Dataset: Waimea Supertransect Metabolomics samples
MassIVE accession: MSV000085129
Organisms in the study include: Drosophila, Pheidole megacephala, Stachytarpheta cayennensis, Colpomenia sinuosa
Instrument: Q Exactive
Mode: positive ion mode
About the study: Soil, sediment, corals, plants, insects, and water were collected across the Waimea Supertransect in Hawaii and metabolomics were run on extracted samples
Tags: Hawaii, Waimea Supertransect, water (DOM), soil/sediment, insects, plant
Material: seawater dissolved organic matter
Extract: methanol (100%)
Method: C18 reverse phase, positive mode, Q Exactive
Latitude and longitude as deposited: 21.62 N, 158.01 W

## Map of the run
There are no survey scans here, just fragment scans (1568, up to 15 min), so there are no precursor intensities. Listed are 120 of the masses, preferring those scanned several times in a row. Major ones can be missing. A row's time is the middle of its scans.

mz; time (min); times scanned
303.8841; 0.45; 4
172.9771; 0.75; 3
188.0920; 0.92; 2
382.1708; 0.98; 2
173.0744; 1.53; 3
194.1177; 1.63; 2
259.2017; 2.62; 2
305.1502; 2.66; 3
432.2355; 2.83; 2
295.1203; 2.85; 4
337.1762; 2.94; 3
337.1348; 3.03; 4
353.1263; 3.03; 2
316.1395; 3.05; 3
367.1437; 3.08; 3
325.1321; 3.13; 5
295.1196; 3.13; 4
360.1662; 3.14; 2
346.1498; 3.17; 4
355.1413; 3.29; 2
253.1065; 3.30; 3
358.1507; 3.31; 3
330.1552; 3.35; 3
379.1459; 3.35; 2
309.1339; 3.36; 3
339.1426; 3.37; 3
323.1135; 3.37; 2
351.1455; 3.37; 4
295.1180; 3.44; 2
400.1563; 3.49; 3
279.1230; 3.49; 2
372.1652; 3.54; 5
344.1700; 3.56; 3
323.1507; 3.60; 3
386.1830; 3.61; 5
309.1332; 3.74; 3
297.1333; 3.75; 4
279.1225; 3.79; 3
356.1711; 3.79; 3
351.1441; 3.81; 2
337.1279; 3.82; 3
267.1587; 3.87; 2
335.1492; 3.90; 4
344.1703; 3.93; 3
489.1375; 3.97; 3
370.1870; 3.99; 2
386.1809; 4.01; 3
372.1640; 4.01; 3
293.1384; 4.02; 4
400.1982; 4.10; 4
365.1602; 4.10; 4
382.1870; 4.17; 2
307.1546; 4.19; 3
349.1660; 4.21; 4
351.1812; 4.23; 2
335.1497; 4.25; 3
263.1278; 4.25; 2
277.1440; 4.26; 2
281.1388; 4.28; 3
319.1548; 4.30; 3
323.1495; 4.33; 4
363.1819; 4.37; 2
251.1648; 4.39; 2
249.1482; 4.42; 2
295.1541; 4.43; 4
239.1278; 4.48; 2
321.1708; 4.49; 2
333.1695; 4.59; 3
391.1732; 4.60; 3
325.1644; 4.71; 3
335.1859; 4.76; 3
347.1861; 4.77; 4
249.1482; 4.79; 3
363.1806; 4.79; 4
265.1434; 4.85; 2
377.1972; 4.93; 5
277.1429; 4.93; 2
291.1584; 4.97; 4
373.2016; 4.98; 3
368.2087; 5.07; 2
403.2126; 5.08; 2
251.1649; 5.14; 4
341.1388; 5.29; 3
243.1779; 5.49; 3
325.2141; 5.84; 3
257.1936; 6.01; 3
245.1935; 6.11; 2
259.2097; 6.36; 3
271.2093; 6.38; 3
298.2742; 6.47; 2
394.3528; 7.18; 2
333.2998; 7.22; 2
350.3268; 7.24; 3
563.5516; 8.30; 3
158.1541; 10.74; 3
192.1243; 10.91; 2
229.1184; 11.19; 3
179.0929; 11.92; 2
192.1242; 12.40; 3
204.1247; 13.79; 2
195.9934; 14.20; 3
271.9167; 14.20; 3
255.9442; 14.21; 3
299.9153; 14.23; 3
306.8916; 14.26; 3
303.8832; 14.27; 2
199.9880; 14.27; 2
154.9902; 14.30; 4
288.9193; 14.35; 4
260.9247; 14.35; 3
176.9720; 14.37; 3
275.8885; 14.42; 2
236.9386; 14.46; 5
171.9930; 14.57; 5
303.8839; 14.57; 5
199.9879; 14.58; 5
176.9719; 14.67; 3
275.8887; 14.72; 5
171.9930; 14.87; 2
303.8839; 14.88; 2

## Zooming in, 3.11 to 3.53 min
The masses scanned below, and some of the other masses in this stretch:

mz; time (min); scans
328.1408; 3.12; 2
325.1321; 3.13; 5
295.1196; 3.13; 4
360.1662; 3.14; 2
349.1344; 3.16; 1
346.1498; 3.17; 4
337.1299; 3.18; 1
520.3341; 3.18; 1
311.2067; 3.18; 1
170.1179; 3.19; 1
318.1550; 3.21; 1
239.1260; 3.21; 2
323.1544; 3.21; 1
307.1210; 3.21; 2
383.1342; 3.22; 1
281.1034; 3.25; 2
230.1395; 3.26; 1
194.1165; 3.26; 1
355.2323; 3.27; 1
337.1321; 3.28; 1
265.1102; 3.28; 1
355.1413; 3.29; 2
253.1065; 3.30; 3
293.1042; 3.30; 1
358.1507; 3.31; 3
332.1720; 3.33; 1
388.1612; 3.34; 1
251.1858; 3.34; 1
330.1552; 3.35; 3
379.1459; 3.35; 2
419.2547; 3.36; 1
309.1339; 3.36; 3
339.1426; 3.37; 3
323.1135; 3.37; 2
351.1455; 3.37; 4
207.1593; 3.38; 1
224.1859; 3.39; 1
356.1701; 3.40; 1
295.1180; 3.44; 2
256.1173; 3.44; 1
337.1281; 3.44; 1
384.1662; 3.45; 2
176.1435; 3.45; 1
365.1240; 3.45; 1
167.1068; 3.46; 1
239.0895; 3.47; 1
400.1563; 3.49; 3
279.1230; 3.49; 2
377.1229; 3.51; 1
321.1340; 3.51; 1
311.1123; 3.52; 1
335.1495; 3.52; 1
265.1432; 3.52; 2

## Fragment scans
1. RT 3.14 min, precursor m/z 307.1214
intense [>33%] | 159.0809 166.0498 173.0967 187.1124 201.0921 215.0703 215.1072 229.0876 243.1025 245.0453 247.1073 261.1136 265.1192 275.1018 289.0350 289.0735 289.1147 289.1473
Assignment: Unknown.

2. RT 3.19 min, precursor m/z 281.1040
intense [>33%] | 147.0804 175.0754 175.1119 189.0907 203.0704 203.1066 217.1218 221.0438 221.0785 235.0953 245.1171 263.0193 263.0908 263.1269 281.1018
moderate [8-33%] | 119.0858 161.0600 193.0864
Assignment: Assigned ions: 203.1066 C13H15O2+, 203.0704 C12H11O3+, 189.0907 C12H13O2+, 175.1119 C12H15O+, 175.0754 C11H11O2+, 147.0804 C10H11O+. Composition C14H17O6+; not identified further. Confidence 0.94.

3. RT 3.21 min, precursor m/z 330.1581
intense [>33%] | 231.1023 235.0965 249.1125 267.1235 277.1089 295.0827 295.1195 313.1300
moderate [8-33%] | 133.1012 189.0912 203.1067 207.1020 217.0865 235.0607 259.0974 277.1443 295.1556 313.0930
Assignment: Fragments with one fitting formula: 133.1012 C10H13+.

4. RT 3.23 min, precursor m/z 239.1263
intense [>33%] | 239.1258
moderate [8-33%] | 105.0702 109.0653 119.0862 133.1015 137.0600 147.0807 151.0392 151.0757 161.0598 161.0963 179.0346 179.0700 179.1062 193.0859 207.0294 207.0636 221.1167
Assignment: Precursor loses H2O to 221.1167, C2H6O to 193.0859, C2H4O2 to 179.1062. Ion formula probably C11H20NaO4+. The call may need more than this one scan. Confidence 0.64.

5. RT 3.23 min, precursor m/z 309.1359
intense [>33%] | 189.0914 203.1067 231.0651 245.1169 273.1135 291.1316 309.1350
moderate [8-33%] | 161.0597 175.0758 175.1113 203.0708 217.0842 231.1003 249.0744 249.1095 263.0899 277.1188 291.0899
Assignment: Probably not a sample metabolite as such: calcium adduct ion, CaC13H26O4Na+. Confidence 0.61.

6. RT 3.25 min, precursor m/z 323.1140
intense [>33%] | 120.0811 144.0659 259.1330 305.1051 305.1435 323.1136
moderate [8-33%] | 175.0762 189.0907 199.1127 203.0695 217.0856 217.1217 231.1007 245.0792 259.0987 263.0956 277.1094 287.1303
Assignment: Precursor loses H2O to 305.1051, CH2O2 to 277.1094, CH2O2 + H2O to 259.0987. Ranked ion formulas (unconfirmed): C17H15N4O3+, score 0.68. The first would be C17H14N4O3 as [M+H]+. Assuming C17H15N4O3+: assigned product ions: 305.1051 C17H13N4O2+, 175.0762 C11H11O2+, 120.0811 C8H10N+.

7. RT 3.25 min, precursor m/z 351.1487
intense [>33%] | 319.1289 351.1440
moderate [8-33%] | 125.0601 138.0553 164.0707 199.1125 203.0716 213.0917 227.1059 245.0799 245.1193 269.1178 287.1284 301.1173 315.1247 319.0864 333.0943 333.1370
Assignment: Unassigned.

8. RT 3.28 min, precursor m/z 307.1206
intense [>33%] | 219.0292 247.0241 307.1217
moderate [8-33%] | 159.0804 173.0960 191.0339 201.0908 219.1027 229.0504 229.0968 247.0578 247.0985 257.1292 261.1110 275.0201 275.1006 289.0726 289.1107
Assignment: Precursor loses H2O to 289.1107.

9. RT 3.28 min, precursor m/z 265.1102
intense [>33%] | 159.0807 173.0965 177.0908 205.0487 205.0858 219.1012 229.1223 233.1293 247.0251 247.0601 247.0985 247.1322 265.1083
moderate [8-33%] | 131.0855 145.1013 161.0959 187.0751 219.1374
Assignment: Fragments with one fitting formula: 145.1013 C11H13+, 131.0855 C10H11+.

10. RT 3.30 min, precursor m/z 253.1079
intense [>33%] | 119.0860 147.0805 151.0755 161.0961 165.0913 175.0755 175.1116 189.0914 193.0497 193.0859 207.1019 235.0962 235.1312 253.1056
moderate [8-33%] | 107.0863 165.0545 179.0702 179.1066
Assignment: Precursor loses CH2O2 to 207.1019, CH2O2 + H2O to 189.0914. Ranked ion formulas (unconfirmed): C13H17O5+, score 0.87. The first would be C13H16O5 as [M+H]+. Assuming C13H17O5+: fragment formulas: 235.0962 C13H15O4+, 207.1019 C12H15O3+. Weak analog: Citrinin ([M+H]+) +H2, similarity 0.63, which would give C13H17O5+.

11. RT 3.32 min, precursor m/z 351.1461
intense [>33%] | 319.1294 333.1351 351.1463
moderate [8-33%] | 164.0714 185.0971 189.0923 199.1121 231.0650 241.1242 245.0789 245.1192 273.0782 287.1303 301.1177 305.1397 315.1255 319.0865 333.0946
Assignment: Precursor loses H2O to 333.1351, 2 H2O to 315.1255, CH2O2 + H2O to 287.1303, C6H10O5 to 189.0923. C18H23O7+; most likely C18H22O7 as [M+H]+. No structure assigned. This scan alone may not settle the call. Confidence 0.81.
Candidates for C18H22O7 [M+H]+, with the chance of each: CCc1oc(=O)cc2c1CC1OC(=O)C3(C)C(O)C(O)C(O)C2(C)C13 0.05; CC(C)c1oc(=O)cc2c1C(O)C1OC(=O)C3CC(O)C(O)C2(C)C31 0.04; CC1C(=O)OC2CC34C5CC(C(C)(C)C)C3C(=O)OC4(C(=O)O5)C21O 0.03; none of these 0.88

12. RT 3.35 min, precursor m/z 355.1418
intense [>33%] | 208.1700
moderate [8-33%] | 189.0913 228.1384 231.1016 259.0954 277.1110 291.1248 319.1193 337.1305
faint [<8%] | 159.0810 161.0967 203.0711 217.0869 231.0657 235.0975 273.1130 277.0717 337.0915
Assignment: Probably not a sample metabolite as such: calcium adduct ion, CaC14H25N3O5+. Confidence 0.54.

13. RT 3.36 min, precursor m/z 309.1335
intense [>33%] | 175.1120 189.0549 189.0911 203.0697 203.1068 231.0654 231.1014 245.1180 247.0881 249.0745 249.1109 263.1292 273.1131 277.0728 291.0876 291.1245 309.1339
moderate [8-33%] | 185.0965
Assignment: Probably not a sample metabolite as such: calcium adduct ion, CaC13H26O4Na+. Confidence 0.61.

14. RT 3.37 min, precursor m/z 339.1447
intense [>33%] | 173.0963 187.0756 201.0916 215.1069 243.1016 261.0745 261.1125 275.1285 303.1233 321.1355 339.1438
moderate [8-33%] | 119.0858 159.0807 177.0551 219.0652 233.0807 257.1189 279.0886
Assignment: Precursor loses H2O to 321.1355, 2 H2O to 303.1233, CH2O2 + H2O to 275.1285, C6H12O6 to 159.0807. Fragments: 321.1355 C17H21O6+, 303.1233 C17H19O5+, 261.1125 C15H17O4+. C17H23O7+; most likely C17H22O7 as [M+H]+. No structure assigned. Confidence 0.84.

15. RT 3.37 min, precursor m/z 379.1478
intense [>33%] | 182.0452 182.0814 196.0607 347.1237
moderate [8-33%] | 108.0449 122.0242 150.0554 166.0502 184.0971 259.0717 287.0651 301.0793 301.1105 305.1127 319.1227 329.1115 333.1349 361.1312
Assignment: Precursor loses CH4O to 347.1237. Ion formula probably C18H23N2O7+. This scan alone may not settle the call. Confidence 0.63.

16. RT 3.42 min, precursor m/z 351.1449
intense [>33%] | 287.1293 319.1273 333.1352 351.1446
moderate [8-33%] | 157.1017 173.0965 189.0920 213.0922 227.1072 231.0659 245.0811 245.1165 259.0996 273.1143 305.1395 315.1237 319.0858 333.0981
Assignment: Precursor loses H2O to 333.1352, 2 H2O to 315.1237, CH2O2 to 305.1395, CH2O2 + H2O to 287.1293. Assigned ions: 333.1352 C18H21O6+, 315.1237 C18H19O5+, 287.1293 C17H19O4+, 273.1143 C16H17O4+, 227.1072 C15H15O2+, 213.0922 C14H13O2+. Ion formula probably C18H23O7+. Confidence 0.82.

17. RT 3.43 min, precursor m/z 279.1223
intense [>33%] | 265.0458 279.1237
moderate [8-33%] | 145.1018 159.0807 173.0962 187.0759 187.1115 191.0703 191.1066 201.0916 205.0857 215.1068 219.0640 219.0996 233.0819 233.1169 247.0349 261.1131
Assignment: Precursor loses H2O to 261.1131, CH2O2 to 233.1169, CH2O2 + H2O to 215.1068. Peaks explained: 261.1131 C15H17O4+, 233.1169 C14H17O3+, 215.1068 C14H15O2+, 201.0916 C13H13O2+, 187.0759 C12H11O2+, 173.0962 C12H13O+. Composition C15H19O5+; not identified further. Confidence 1.00.

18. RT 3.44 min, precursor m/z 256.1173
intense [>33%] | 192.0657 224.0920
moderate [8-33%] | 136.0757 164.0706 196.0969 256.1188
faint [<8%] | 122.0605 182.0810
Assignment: Fragment formulas: 224.0920 C11H14NO4+, 196.0969 C10H14NO3+, 192.0657 C10H10NO3+, 182.0810 C9H12NO3+, 164.0706 C9H10NO2+, 136.0757 C8H10NO+. C12H18NO5+; most likely C12H17NO5 as [M+H]+. No structure assigned. Confidence 0.94.
Candidates for C12H17NO5 [M+H]+, with the chance of each: COC(=O)CCC1(C)C=C(CC(=O)OC)NC1=O 0.08; COC(=O)C=C1CNC(=O)C1(C)CCC(=O)OC 0.06; COC(=O)CCC1C(=O)NC2(C)OC(=O)CC12C 0.04; none of these 0.82

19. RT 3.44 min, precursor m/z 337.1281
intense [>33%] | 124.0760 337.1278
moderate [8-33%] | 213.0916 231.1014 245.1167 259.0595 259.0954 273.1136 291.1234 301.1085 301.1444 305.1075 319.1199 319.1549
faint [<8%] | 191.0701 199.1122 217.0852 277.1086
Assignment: Composition C17H21O7+; not identified further. This scan alone may not settle the call.

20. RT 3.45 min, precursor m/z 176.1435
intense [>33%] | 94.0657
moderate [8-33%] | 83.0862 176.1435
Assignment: Fragment formulas: 94.0657 C6H8N+, 83.0862 C6H11+. Composition C12H18N+; not identified further. Confidence 1.00.

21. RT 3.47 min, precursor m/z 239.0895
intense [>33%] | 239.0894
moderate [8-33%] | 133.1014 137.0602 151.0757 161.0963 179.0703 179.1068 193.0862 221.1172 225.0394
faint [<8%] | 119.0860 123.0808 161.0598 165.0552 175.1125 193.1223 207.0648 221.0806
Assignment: Precursor loses H2O to 221.0806, CH4O to 207.0648. Peaks explained: 179.0703 C10H11O3+, 151.0757 C9H11O2+. Ion formula probably C10H16NaO5+. Confidence 0.65.

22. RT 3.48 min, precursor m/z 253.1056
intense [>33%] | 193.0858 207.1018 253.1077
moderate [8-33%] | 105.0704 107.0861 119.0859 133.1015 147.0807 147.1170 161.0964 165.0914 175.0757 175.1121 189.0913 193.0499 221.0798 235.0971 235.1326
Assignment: Precursor loses CH4O to 221.0798, CH2O2 to 207.1018, C2H4O2 to 193.0858, CH2O2 + H2O to 189.0913. Composition C13H17O5+; not identified further. This scan alone may not settle the call. Confidence 0.92.

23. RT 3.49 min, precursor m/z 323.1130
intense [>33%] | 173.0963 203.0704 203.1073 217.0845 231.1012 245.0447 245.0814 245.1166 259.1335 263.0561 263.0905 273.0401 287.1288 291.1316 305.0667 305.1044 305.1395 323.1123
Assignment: Precursor loses H2O to 305.1044. Ion formula probably C16H19O7+. This scan alone may not settle the call. Confidence 0.76.

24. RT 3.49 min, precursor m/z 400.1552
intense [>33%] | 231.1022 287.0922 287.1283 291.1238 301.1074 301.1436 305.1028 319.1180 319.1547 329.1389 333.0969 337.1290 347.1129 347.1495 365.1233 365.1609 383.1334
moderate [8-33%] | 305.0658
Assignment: Reads as metal adduct ion. Confidence 0.61.

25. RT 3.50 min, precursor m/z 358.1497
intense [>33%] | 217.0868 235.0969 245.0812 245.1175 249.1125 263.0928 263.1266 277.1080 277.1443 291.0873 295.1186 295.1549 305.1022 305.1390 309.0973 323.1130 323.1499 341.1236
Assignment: Peaks explained: 341.1236 C16H21O8+, 323.1130 C16H19O7+. C16H24NO8+; most likely C16H20O8 as [M+NH4]+. No structure assigned. Confidence 0.98.

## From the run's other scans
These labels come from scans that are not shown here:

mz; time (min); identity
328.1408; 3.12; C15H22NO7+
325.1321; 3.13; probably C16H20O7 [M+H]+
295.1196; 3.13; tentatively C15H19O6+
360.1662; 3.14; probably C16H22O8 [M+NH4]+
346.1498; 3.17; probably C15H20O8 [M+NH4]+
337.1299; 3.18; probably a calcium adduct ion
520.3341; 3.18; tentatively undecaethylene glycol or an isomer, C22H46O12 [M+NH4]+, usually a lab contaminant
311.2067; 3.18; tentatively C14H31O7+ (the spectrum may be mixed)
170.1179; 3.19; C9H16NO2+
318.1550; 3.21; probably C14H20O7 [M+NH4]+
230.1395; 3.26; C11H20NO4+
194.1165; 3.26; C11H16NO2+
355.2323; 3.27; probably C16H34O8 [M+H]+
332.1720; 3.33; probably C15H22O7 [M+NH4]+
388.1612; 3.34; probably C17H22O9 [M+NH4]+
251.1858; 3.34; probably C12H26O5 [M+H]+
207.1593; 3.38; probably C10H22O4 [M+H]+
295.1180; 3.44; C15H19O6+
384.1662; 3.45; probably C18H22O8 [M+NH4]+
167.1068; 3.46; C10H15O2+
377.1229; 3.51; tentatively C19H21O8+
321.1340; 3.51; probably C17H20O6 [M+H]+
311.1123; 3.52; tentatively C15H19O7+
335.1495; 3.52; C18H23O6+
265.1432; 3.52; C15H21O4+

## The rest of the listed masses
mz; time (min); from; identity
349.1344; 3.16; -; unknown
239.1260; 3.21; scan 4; tentatively C11H20NaO4+
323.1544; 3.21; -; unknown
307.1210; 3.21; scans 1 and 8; unknown
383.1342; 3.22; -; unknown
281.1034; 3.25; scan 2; C14H17O6+
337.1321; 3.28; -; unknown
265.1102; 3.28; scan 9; unknown
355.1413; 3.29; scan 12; probably a calcium adduct ion
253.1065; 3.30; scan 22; probably C13H17O5+
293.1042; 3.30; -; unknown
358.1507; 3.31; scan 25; probably C16H20O8 [M+NH4]+
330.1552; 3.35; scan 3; unknown
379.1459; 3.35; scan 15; tentatively C18H23N2O7+
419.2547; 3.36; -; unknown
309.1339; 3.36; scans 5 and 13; probably a calcium adduct ion
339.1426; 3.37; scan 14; probably C17H22O7 [M+H]+
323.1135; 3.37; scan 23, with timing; probably [M+H-H2O]+ of the molecule that gives 358.1507 (C16H20O8)
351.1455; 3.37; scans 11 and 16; probably C18H22O7 [M+H]+
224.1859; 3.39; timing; probably [M+NH4]+ of the molecule that gives 207.1593 (C10H22O4)
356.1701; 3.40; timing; probably [M+NH4]+ of the molecule that gives 339.1426 (C17H22O7)
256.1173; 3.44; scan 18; probably C12H17NO5 [M+H]+
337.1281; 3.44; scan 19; probably C17H21O7+
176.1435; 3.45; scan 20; C12H18N+
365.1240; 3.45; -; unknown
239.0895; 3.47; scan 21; tentatively C10H16NaO5+
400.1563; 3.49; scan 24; probably a metal adduct ion
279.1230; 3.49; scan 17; C15H19O5+

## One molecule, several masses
- At 3.31 min, 2 masses probably come from one molecule, C16H20O8: 358.1507 [M+NH4]+ and 323.1135 [M+H-H2O]+.
- At 3.37 min, 2 masses probably come from one molecule, C17H22O7: 339.1426 [M+H]+ and 356.1701 [M+NH4]+.
- At 3.38 min, 2 masses probably come from one molecule, C10H22O4: 207.1593 [M+H]+ and 224.1859 [M+NH4]+.